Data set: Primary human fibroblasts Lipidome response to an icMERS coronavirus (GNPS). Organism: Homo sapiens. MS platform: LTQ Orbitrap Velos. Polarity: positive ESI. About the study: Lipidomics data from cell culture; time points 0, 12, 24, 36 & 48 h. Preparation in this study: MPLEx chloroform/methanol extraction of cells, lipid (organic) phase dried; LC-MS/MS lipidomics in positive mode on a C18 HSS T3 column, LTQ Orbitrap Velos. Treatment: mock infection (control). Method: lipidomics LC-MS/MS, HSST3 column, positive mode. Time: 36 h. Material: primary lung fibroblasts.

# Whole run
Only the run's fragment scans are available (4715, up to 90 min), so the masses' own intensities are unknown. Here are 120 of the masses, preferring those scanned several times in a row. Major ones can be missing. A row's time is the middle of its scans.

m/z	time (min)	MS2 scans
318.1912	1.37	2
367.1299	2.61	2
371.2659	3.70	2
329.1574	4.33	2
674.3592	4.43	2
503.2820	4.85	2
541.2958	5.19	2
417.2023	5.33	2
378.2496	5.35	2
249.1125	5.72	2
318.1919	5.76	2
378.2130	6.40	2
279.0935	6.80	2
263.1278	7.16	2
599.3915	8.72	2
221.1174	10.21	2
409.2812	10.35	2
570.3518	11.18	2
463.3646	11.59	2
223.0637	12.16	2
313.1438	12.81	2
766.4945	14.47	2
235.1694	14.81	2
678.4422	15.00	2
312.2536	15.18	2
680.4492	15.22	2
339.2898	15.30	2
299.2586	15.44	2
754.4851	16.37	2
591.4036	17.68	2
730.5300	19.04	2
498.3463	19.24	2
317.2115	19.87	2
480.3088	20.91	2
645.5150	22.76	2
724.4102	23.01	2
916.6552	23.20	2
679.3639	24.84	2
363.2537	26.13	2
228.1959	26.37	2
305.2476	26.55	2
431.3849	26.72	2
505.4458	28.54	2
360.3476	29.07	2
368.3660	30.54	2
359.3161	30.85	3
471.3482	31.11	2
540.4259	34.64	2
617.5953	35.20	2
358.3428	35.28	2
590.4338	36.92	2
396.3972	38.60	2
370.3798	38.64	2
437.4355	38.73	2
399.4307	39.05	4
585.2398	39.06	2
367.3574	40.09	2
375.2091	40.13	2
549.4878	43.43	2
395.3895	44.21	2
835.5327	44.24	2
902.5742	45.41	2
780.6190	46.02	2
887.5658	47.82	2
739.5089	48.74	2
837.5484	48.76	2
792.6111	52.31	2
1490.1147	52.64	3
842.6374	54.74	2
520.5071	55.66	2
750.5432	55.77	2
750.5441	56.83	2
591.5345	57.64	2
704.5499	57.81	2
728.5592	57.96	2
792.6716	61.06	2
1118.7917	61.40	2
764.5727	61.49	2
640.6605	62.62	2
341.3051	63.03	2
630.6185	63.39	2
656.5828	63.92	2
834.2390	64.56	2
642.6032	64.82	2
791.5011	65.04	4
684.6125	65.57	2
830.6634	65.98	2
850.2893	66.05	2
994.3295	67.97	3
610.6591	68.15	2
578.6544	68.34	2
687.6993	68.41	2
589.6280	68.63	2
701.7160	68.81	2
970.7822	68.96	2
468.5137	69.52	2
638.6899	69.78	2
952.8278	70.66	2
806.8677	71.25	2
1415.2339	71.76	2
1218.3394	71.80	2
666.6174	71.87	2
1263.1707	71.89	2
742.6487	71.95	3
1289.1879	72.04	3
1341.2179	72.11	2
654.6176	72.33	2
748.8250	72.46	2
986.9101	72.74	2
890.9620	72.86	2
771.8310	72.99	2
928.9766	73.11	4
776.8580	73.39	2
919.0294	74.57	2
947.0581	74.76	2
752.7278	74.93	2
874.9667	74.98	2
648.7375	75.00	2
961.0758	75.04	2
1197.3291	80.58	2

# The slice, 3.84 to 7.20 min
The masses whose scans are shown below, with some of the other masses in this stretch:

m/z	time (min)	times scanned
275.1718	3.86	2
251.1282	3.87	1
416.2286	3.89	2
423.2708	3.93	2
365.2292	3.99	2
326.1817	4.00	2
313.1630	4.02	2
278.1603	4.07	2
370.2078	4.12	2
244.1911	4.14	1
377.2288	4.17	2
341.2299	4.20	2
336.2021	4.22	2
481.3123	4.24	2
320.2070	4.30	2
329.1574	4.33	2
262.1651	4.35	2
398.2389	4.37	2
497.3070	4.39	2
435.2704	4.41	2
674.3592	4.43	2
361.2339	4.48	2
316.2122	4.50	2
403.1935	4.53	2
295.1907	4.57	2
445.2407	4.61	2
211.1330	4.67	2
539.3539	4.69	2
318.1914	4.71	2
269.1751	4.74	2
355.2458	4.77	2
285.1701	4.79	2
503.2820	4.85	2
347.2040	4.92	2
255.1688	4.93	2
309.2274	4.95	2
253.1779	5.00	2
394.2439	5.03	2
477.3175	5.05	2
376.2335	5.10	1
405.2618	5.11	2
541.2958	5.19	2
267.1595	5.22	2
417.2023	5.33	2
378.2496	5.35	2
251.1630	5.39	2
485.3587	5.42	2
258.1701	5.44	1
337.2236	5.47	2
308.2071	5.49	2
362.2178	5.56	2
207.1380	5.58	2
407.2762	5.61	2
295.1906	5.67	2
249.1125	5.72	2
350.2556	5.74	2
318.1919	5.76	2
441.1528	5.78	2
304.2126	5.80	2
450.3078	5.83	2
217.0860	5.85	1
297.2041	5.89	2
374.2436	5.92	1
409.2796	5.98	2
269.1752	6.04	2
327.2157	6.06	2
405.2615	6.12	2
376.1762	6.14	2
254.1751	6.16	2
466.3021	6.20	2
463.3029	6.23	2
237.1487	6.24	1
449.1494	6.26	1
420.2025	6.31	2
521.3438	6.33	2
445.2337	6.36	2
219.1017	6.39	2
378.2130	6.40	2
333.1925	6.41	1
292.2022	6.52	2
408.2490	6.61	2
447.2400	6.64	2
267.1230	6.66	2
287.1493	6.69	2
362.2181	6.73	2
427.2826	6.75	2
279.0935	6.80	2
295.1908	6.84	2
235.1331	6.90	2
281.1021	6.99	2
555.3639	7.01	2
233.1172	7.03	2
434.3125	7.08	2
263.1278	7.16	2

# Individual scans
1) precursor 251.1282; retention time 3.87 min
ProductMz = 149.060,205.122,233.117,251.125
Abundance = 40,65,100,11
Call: C14H19O4+; most likely C14H18O4 as [M+H]+. No structure assigned. Class: Organooxygen compounds.
Annotated peaks:
- m/z 251.125 precursor
- m/z 233.117 C14H17O3+ (loss of H2O)
- m/z 205.122 C13H17O2+ (loss of CH2O2)
- m/z 149.060 C9H9O2+ (loss of C5H10O2)
Chance of each structure for C14H18O4 [M+H]+:
- 5-(4-ethoxyphenyl)-3-methyl-5-oxopentanoic acid, CCOc1ccc(C(=O)CC(C)CC(=O)O)cc1, p=0.22
- 6-(4-ethoxyphenyl)-6-oxohexanoic acid, CCOc1ccc(C(=O)CCCCC(=O)O)cc1, p=0.17
- none of these, p=0.61

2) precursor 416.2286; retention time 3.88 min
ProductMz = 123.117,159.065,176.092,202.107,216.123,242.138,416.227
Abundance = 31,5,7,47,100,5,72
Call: C20H34NO8+; most likely C20H33NO8 as [M+H]+. No structure assigned.
Annotated peaks:
- m/z 416.227 precursor
- m/z 242.138 C12H20NO4+ (loss of C8H14O4)
- m/z 216.123 C10H18NO4+
- m/z 202.107 C9H16NO4+
- m/z 176.092 C7H14NO4+
- m/z 159.065 C7H11O4+
- m/z 123.117 C9H15+
Chance of each structure for C20H33NO8 [M+H]+:
- COC(=O)CCC(=O)OCCN1C(C)(C)CC(OC(=O)CCC(=O)O)CC1(C)C (in silico), p=0.17
- none of these, p=0.83

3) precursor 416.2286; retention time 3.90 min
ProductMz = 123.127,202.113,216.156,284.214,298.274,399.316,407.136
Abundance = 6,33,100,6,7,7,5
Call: Ion formula C20H34NO8+; adduct and structure open. This scan alone may not settle the call. Much of the strong signal is not assigned to this ion.

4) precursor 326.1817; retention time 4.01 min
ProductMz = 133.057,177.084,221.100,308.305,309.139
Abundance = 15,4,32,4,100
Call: Ion formula C13H28NO8+; adduct and structure open. This scan alone may not settle the call.

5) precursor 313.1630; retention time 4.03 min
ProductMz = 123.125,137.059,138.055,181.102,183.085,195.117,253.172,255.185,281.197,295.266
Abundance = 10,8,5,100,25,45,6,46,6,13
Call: Ion formula probably C14H26NaO6+. This scan alone may not settle the call. Much of the strong signal is not assigned to this ion.

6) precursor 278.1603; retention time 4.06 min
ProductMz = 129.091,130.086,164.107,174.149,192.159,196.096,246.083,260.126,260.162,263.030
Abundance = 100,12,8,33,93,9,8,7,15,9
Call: Ion formula probably C12H24NO6+. This ion alone may not settle the call.
Annotated peaks:
- m/z 196.096 C10H14NO3+
- m/z 192.159 C9H22NO3+ (loss of C3H2O3)
- m/z 174.149 C9H20NO2+ (loss of C3H4O4)
- m/z 164.107 C10H14NO+
- m/z 130.086 C6H12NO2+ (loss of C6H12O4)
- m/z 129.091 C7H13O2+ (loss of C5H11NO4)

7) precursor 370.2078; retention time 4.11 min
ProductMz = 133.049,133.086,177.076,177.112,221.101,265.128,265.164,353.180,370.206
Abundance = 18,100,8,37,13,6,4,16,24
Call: Ranked ion formulas (unconfirmed): C15H32NO9+, score 0.82. Top candidate: [M+NH4]+ of C15H28O9. Under C15H32NO9+: fragment formulas: 353.180 C15H29O9+, 265.164 C12H25O6+, 265.128 C11H21O7+, 221.101 C9H17O6+, 177.112 C8H17O4+, 177.076 C7H13O5+, 133.086 C6H13O3+, 133.049 C5H9O4+. Mass differences fit NH3 to 353.180.

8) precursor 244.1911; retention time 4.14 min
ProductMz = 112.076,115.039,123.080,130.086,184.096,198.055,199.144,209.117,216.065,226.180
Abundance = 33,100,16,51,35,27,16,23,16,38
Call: C13H26NO3+; most likely C13H25NO3 as [M+H]+. No structure assigned.
Annotated peaks:
- m/z 226.180 C13H24NO2+ (loss of H2O)
- m/z 130.086 C6H12NO2+ (loss of C7H14O)
- m/z 123.080 C8H11O+
- m/z 115.039 C5H7O3+ (loss of C8H19N)
- m/z 112.076 C6H10NO+ (loss of C7H16O2)

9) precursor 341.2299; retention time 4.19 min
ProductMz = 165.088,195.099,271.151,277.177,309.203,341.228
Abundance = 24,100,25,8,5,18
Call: Unknown.

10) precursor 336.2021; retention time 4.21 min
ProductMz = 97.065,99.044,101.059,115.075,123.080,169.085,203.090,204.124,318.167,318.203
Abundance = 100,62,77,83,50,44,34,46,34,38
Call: Ion formula probably C15H30NO7+. This ion alone may not settle the call.
Annotated peaks:
- m/z 204.124 C9H18NO4+ (loss of C6H12O3)
- m/z 203.090 C9H15O5+ (loss of C6H15NO2)
- m/z 169.085 C9H13O3+
- m/z 123.080 C8H11O+
- m/z 115.075 C6H11O2+
- m/z 101.059 C5H9O2+
- m/z 99.044 C5H7O2+
- m/z 97.065 C6H9O+

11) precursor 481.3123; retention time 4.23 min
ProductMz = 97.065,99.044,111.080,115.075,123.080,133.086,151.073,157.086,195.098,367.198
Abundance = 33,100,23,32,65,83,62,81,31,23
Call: Unknown.

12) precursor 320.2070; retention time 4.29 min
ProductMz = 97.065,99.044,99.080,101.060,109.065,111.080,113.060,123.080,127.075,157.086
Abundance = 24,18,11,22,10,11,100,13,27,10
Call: C15H30NO6+; most likely C15H26O6 as [M+NH4]+. No structure assigned.
Annotated peaks:
- m/z 157.086 C8H13O3+ (loss of C7H17NO3)
- m/z 127.075 C7H11O2+ (loss of C8H19NO4)
- m/z 123.080 C8H11O+
- m/z 113.060 C6H9O2+
- m/z 111.080 C7H11O+
- m/z 109.065 C7H9O+
- m/z 101.060 C5H9O2+
- m/z 99.080 C6H11O+
- m/z 99.044 C5H7O2+
- m/z 97.065 C6H9O+
Chance of each structure for C15H26O6 [M+NH4]+:
- CC1(C)OCC(C2OC(C)(C)OC2C2COC(C)(C)O2)O1, p=0.21
- none of these, p=0.79

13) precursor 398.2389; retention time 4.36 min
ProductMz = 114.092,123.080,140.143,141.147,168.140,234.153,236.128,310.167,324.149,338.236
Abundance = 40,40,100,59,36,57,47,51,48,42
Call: Ion formula probably C17H36NO9+. This ion alone may not settle the call.

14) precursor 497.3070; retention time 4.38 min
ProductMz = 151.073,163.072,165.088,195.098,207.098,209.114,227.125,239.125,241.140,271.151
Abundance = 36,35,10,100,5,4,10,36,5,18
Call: Ranked ion formulas (unconfirmed): C25H46NaO8+, score 0.20.

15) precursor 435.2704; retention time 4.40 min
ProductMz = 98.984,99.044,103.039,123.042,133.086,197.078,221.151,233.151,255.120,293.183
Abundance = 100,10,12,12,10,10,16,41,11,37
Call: Small ions: 103.039 C4H7O3+, 99.044 C5H7O2+.

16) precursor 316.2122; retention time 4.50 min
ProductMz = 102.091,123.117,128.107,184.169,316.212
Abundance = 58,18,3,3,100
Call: C16H30NO5+; most likely C16H29NO5 as [M+H]+. No structure assigned. Class: Fatty Acyls.
Annotated peaks:
- m/z 316.212 precursor
- m/z 184.169 C11H22NO+ (loss of C5H8O4)
- m/z 128.107 C7H14NO+ (loss of C9H16O4)
- m/z 123.117 C9H15+ (loss of C7H15NO5)
- m/z 102.091 C5H12NO+
Chance of each structure for C16H29NO5 [M+H]+:
- COC(=O)CCC(=O)OCCN1C(C)(C)CC(O)CC1(C)C, p=0.11
- CC1(C)CC(OC(=O)CCCC(=O)O)CC(C)(C)N1CCO (in silico), p=0.03
- COC(=O)CCC(=O)OC1CC(C)(C)N(CCO)C(C)(C)C1 (in silico), p=0.03
- none of these, p=0.83

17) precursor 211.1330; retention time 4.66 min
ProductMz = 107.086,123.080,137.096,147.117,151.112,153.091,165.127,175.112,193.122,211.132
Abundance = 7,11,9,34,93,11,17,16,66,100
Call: Ion formula C12H19O3+; adduct and structure open.
Annotated peaks:
- m/z 211.132 precursor
- m/z 193.122 C12H17O2+ (loss of H2O)
- m/z 175.112 C12H15O+ (loss of 2 H2O)
- m/z 165.127 C11H17O+ (loss of CH2O2)
- m/z 153.091 C9H13O2+ (loss of C3H6O)
- m/z 151.112 C10H15O+ (loss of C2H4O2)
- m/z 147.117 C11H15+ (loss of CH2O2 + H2O)
- m/z 137.096 C9H13O+ (loss of C3H6O2)
- m/z 123.080 C8H11O+ (loss of C4H8O2)
- m/z 107.086 C8H11+ (loss of C4H8O3)

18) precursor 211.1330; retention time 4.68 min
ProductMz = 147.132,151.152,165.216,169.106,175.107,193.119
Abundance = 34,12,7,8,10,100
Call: Ion formula C12H19O3+; adduct and structure open. This scan alone may not settle the call.

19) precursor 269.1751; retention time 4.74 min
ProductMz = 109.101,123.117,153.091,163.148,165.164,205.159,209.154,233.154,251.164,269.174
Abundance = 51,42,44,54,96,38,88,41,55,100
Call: Ion formula C15H25O4+; adduct and structure open.
Annotated peaks:
- m/z 269.174 precursor
- m/z 251.164 C15H23O3+ (loss of H2O)
- m/z 233.154 C15H21O2+ (loss of 2 H2O)
- m/z 209.154 C13H21O2+ (loss of C2H4O2)
- m/z 205.159 C14H21O+ (loss of CH2O2 + H2O)
- m/z 165.164 C12H21+ (loss of C3H4O4)
- m/z 163.148 C12H19+ (loss of C3H6O4)
- m/z 153.091 C9H13O2+ (loss of C6H12O2)
- m/z 123.117 C9H15+ (loss of C6H10O4)
- m/z 109.101 C8H13+ (loss of C7H12O4)

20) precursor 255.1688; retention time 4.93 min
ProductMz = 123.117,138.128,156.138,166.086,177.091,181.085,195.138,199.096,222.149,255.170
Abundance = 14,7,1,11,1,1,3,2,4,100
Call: C13H23N2O3+; most likely C13H22N2O3 as [M+H]+. No structure assigned. Class: Piperidines.
Annotated peaks:
- m/z 255.170 precursor
- m/z 195.138 C12H19O2+ (loss of CH4N2O)
- m/z 181.085 C10H13O3+ (loss of C3H10N2)
- m/z 177.091 C11H13O2+
- m/z 166.086 C9H12NO2+ (loss of C4H11NO)
- m/z 156.138 C9H18NO+ (loss of C4H5NO2)
- m/z 138.128 C9H16N+ (loss of C4H7NO3)
- m/z 123.117 C9H15+ (loss of C4H8N2O3)
Chance of each structure for C13H22N2O3 [M+H]+:
- CC1(C)CC(N2C(=O)CCC2=O)CC(C)(C)N1O, p=0.50
- CC1(C)CC(NC(=O)C=CC=O)CC(C)(C)N1O, p=0.04
- none of these, p=0.46

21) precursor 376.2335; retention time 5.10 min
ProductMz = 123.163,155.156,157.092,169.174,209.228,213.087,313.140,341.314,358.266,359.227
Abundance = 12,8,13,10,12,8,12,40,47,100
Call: Ion formula probably C18H34NO7+. This scan alone may not settle the call.

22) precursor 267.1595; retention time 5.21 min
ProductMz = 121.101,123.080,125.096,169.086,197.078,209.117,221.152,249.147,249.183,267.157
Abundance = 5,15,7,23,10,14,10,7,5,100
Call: Ion formula C15H23O4+; adduct and structure open.
Annotated peaks:
- m/z 267.157 precursor
- m/z 249.147 C15H21O3+ (loss of H2O)
- m/z 221.152 C14H21O2+ (loss of CH2O2)
- m/z 209.117 C12H17O3+ (loss of C3H6O)
- m/z 169.086 C9H13O3+ (loss of C6H10O)
- m/z 125.096 C8H13O+ (loss of C7H10O3)
- m/z 123.080 C8H11O+ (loss of C7H12O3)
- m/z 121.101 C9H13+ (loss of C6H10O4)

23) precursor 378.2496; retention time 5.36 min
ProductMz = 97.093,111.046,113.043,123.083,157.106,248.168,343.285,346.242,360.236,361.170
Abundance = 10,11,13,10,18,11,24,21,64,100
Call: Unknown.

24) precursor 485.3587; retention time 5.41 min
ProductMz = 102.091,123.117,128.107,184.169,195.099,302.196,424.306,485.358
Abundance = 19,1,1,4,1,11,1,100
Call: C26H49N2O6+; most likely C26H48N2O6 as [M+H]+. No structure assigned.
Annotated peaks:
- m/z 485.358 precursor
- m/z 424.306 C24H42NO5+ (loss of C2H7NO)
- m/z 302.196 C15H28NO5+ (loss of C11H21NO)
- m/z 184.169 C11H22NO+
- m/z 128.107 C7H14NO+
- m/z 123.117 C9H15+
- m/z 102.091 C5H12NO+
Chance of each structure for C26H48N2O6 [M+H]+:
- CC1(C)CC(OC(=O)CCC(=O)OC2CC(C)(C)N(CCO)C(C)(C)C2)CC(C)(C)N1CCO, p=0.49
- CCON1C(C)(C)CC(OC(=O)CCC(=O)OC2CC(C)(C)N(OCC)C(C)(C)C2)CC1(C)C, p=0.08
- none of these, p=0.43

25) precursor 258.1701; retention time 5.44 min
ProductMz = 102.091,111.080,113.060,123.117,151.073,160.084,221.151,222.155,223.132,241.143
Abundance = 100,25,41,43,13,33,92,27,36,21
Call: Ion formula C13H24NO4+; adduct and structure open.
Annotated peaks:
- m/z 241.143 C13H21O4+ (loss of NH3)
- m/z 223.132 C13H19O3+ (loss of H2O + NH3)
- m/z 123.117 C9H15+ (loss of C4H9NO4)
- m/z 113.060 C6H9O2+ (loss of C7H15NO2)
- m/z 111.080 C7H11O+ (loss of C6H13NO3)

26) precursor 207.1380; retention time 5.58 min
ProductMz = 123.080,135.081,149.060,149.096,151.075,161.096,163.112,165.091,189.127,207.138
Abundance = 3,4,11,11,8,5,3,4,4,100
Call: Ion formula C13H19O2+; adduct and structure open.
Annotated peaks:
- m/z 207.138 precursor
- m/z 189.127 C13H17O+ (loss of H2O)
- m/z 165.091 C10H13O2+ (loss of C3H6)
- m/z 163.112 C11H15O+ (loss of C2H4O)
- m/z 161.096 C11H13O+ (loss of C2H6O)
- m/z 151.075 C9H11O2+ (loss of C4H8)
- m/z 149.096 C10H13O+ (loss of C3H6O)
- m/z 149.060 C9H9O2+ (loss of C4H10)
- m/z 135.081 C9H11O+ (loss of C4H8O)
- m/z 123.080 C8H11O+ (loss of C5H8O)

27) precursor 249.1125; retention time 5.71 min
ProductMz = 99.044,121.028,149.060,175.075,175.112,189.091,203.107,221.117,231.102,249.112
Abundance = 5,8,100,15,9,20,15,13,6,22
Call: Ion formula C14H17O4+; adduct and structure open.
Annotated peaks:
- m/z 249.112 precursor
- m/z 231.102 C14H15O3+ (loss of H2O)
- m/z 221.117 C13H17O3+ (loss of CO)
- m/z 203.107 C13H15O2+ (loss of CH2O2)
- m/z 189.091 C12H13O2+ (loss of C2H4O2)
- m/z 175.112 C12H15O+ (loss of C2H2O3)
- m/z 175.075 C11H11O2+ (loss of C3H6O2)
- m/z 149.060 C9H9O2+ (loss of C5H8O2)
- m/z 121.028 C7H5O2+ (loss of C7H12O2)
- m/z 99.044 C5H7O2+ (loss of C9H10O2)

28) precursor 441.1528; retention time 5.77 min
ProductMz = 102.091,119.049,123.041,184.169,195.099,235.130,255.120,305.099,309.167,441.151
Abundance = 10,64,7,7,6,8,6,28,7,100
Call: C22H26NaO8+; most likely C22H26O8 as [M+Na]+. No structure assigned. Class: Benzene and substituted derivatives.
Annotated peaks:
- m/z 441.151 precursor
- m/z 305.099 C14H18NaO6+ (loss of C8H8O2)
- m/z 255.120 C11H20NaO5+ (loss of C11H6O3)
- m/z 235.130 C12H20NaO3+
- m/z 195.099 C9H16NaO3+
- m/z 123.041 C5H8NaO2+
- m/z 119.049 C8H7O+
Chance of each structure for C22H26O8 [M+Na]+:
- Cc1ccc(C(=O)OCC(O)C(O)C(O)C(O)COC(=O)c2ccc(C)cc2)cc1 (in silico), p=0.13
- O=C(Cc1ccccc1)OCC(O)C(O)C(O)C(O)COC(=O)Cc1ccccc1, p=0.03
- none of these, p=0.84

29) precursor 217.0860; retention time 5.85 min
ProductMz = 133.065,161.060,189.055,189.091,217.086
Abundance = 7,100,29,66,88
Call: Ion formula C13H13O3+; adduct and structure open.
Annotated peaks:
- m/z 217.086 precursor
- m/z 189.091 C12H13O2+ (loss of CO)
- m/z 189.055 C11H9O3+ (loss of C2H4)
- m/z 161.060 C10H9O2+ (loss of C3H4O)
- m/z 133.065 C9H9O+ (loss of C4H4O2)

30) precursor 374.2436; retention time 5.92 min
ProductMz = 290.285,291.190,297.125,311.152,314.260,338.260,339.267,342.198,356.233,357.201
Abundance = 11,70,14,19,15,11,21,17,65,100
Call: Ion formula probably C21H32N3O3+. This ion alone may not settle the call.

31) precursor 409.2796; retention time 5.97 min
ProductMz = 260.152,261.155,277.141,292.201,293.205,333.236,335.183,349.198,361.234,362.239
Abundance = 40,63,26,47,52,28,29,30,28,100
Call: Not annotated.

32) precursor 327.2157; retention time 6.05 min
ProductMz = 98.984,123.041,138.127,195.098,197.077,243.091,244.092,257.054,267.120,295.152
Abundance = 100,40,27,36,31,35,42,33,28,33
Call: Small ions: 138.127 C9H16N+.

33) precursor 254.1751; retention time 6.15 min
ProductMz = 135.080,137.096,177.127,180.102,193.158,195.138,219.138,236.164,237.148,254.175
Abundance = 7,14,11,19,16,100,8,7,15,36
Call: Ion formula C14H24NO3+; adduct and structure open.
Annotated peaks:
- m/z 254.175 precursor
- m/z 237.148 C14H21O3+ (loss of NH3)
- m/z 236.164 C14H22NO2+ (loss of H2O)
- m/z 219.138 C14H19O2+ (loss of H2O + NH3)
- m/z 195.138 C12H19O2+ (loss of C2H5NO)
- m/z 193.158 C13H21O+ (loss of CH3NO2)
- m/z 180.102 C10H14NO2+ (loss of C4H10O)
- m/z 177.127 C12H17O+ (loss of C2H7NO2)
- m/z 137.096 C9H13O+ (loss of C5H11NO2)
- m/z 135.080 C9H11O+ (loss of C5H13NO2)

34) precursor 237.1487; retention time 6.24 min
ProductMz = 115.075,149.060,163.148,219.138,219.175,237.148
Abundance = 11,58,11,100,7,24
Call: Ion formula C14H21O3+; adduct and structure open. Class: Organooxygen compounds.
Annotated peaks:
- m/z 237.148 precursor
- m/z 219.138 C14H19O2+ (loss of H2O)
- m/z 163.148 C12H19+ (loss of C2H2O3)
- m/z 149.060 C9H9O2+ (loss of C5H12O)
- m/z 115.075 C6H11O2+ (loss of C8H10O)

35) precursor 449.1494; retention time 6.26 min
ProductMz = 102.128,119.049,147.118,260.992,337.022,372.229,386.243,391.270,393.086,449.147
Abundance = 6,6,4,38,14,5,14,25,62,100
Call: Mass differences fit C4H8 to 393.086. Small ions: 147.118 C11H15+, 102.128 C6H16N+.

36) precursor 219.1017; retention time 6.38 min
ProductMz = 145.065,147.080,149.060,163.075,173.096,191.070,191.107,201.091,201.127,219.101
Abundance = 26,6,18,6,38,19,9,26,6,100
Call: Ion formula C13H15O3+; adduct and structure open.
Annotated peaks:
- m/z 219.101 precursor
- m/z 201.091 C13H13O2+ (loss of H2O)
- m/z 191.107 C12H15O2+ (loss of CO)
- m/z 191.070 C11H11O3+ (loss of C2H4)
- m/z 173.096 C12H13O+ (loss of CH2O2)
- m/z 163.075 C10H11O2+ (loss of C3H4O)
- m/z 149.060 C9H9O2+ (loss of C4H6O)
- m/z 147.080 C10H11O+ (loss of C3H4O2)
- m/z 145.065 C10H9O+ (loss of C3H6O2)

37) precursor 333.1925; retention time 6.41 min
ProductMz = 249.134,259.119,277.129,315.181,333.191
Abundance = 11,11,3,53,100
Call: C17H25N4O3+; most likely C17H24N4O3 as [M+H]+. No structure assigned.
Annotated peaks:
- m/z 333.191 precursor
- m/z 315.181 C17H23N4O2+ (loss of H2O)
- m/z 277.129 C13H17N4O3+ (loss of C4H8)
- m/z 259.119 C13H15N4O2+ (loss of C4H10O)
- m/z 249.134 C12H17N4O2+ (loss of C5H8O)
Chance of each structure for C17H24N4O3 [M+H]+:
- CN(C)c1cc2c(cc1NC(=O)C(C)(C)C)n(C)c(=O)c(=O)n2C, p=0.13
- CC(C)c1cnc2c(c1NC(=O)C(C)(C)C)c(=O)n(C)c(=O)n2C, p=0.07
- CCCc1cnc2c(c1NC(=O)C(C)(C)C)c(=O)n(C)c(=O)n2C, p=0.05
- none of these, p=0.75

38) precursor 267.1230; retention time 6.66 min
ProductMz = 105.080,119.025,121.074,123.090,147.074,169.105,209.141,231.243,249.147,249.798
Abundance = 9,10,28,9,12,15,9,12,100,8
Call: Ion formula probably C14H19O5+. This scan alone may not settle the call. Much of the strong signal is not assigned to this ion.

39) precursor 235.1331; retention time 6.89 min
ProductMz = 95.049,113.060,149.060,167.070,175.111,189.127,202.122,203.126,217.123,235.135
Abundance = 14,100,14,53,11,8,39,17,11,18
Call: C14H19O3+; most likely C14H18O3 as [M+H]+. No structure assigned.
Annotated peaks:
- m/z 235.135 precursor
- m/z 217.123 C14H17O2+ (loss of H2O)
- m/z 189.127 C13H17O+ (loss of CH2O2)
- m/z 175.111 C12H15O+ (loss of C2H4O2)
- m/z 167.070 C9H11O3+ (loss of C5H8)
- m/z 149.060 C9H9O2+ (loss of C5H10O)
- m/z 113.060 C6H9O2+ (loss of C8H10O)
- m/z 95.049 C6H7O+ (loss of C8H12O2)

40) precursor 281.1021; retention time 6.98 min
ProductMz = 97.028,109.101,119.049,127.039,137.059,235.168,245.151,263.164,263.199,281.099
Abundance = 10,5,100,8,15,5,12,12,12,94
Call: Ion formula C14H17O6+; adduct and structure open.
Annotated peaks:
- m/z 281.099 precursor
- m/z 137.059 C8H9O2+ (loss of C6H8O4)
- m/z 127.039 C6H7O3+ (loss of C8H10O3)
- m/z 119.049 C8H7O+ (loss of C6H10O5)
- m/z 109.101 C8H13+ (loss of C6H4O6)
- m/z 97.028 C5H5O2+ (loss of C9H12O4)

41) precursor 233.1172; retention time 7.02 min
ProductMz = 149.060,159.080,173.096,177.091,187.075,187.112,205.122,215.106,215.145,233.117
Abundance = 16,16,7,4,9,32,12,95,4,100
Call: Ion formula C14H17O3+; adduct and structure open.
Annotated peaks:
- m/z 233.117 precursor
- m/z 215.106 C14H15O2+ (loss of H2O)
- m/z 205.122 C13H17O2+ (loss of CO)
- m/z 187.112 C13H15O+ (loss of CH2O2)
- m/z 187.075 C12H11O2+ (loss of C2H6O)
- m/z 177.091 C11H13O2+ (loss of C3H4O)
- m/z 173.096 C12H13O+ (loss of C2H4O2)
- m/z 159.080 C11H11O+ (loss of C3H6O2)
- m/z 149.060 C9H9O2+ (loss of C5H8O)

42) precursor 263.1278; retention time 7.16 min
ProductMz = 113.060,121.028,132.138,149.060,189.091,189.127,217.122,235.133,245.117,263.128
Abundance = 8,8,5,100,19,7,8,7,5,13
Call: Ion formula C15H19O4+; adduct and structure open.
Annotated peaks:
- m/z 263.128 precursor
- m/z 245.117 C15H17O3+ (loss of H2O)
- m/z 235.133 C14H19O3+ (loss of CO)
- m/z 217.122 C14H17O2+ (loss of CH2O2)
- m/z 189.127 C13H17O+ (loss of C2H2O3)
- m/z 189.091 C12H13O2+ (loss of C3H6O2)
- m/z 149.060 C9H9O2+ (loss of C6H10O2)
- m/z 121.028 C7H5O2+ (loss of C8H14O2)
- m/z 113.060 C6H9O2+ (loss of C9H10O2)

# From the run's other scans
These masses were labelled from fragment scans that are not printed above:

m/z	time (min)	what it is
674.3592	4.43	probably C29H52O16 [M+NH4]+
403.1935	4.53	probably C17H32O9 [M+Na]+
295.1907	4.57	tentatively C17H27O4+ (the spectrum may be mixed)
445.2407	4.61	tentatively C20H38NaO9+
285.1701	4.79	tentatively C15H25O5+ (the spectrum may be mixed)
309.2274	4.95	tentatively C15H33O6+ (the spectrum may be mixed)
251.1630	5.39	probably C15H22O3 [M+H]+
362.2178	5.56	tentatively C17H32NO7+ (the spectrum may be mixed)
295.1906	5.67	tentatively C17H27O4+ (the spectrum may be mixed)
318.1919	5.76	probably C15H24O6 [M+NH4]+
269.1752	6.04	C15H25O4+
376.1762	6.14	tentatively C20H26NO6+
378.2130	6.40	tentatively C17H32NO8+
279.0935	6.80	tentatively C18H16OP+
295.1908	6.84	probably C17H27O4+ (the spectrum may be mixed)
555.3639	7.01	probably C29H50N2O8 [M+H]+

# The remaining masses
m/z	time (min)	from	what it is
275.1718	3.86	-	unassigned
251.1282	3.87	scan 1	probably C14H18O4 [M+H]+
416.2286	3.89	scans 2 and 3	probably C20H33NO8 [M+H]+
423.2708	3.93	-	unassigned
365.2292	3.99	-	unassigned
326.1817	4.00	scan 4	probably C13H28NO8+
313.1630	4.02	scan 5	tentatively C14H26NaO6+ (the spectrum may be mixed)
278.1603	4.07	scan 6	tentatively C12H24NO6+
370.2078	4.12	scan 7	unassigned
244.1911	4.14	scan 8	probably C13H25NO3 [M+H]+
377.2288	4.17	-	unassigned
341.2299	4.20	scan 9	unassigned
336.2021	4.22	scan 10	tentatively C15H30NO7+
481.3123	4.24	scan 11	unassigned
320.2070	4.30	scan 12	probably C15H26O6 [M+NH4]+
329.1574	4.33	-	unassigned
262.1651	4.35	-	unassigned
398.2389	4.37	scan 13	tentatively C17H36NO9+
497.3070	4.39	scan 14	unassigned
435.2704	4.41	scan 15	unassigned
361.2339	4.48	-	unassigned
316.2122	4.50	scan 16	probably C16H29NO5 [M+H]+
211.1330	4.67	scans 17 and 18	C12H19O3+
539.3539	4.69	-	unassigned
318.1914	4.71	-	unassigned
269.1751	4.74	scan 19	C15H25O4+
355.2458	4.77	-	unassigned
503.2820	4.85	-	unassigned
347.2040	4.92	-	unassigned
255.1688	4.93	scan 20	probably C13H22N2O3 [M+H]+
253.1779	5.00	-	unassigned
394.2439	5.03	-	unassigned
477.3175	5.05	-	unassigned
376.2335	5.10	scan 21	tentatively C18H34NO7+
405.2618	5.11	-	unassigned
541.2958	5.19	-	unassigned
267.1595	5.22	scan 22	C15H23O4+
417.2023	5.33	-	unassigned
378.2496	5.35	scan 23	unassigned
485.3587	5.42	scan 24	probably C26H48N2O6 [M+H]+
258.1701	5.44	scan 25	C13H24NO4+
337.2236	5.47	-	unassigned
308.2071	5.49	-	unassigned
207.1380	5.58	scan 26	C13H19O2+
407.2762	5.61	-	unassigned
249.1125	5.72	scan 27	C14H17O4+
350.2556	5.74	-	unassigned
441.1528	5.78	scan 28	probably C22H26O8 [M+Na]+
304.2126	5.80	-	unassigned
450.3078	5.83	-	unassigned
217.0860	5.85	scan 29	C13H13O3+
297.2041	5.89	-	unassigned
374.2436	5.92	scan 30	tentatively C21H32N3O3+
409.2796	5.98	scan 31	unassigned
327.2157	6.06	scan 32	unassigned
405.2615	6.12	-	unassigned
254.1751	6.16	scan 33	C14H24NO3+
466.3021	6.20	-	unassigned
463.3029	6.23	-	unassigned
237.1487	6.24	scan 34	C14H21O3+
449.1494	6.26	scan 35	unassigned
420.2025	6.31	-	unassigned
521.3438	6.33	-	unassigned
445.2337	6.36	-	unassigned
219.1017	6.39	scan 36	C13H15O3+
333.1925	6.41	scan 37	probably C17H24N4O3 [M+H]+
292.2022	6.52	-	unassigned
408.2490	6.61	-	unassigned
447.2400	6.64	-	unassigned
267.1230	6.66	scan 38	tentatively C14H19O5+ (the spectrum may be mixed)
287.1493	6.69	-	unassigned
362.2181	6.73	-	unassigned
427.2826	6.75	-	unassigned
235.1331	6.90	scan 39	probably C14H18O3 [M+H]+
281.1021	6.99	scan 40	C14H17O6+
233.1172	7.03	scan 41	C14H17O3+
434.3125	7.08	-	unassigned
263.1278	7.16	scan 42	C15H19O4+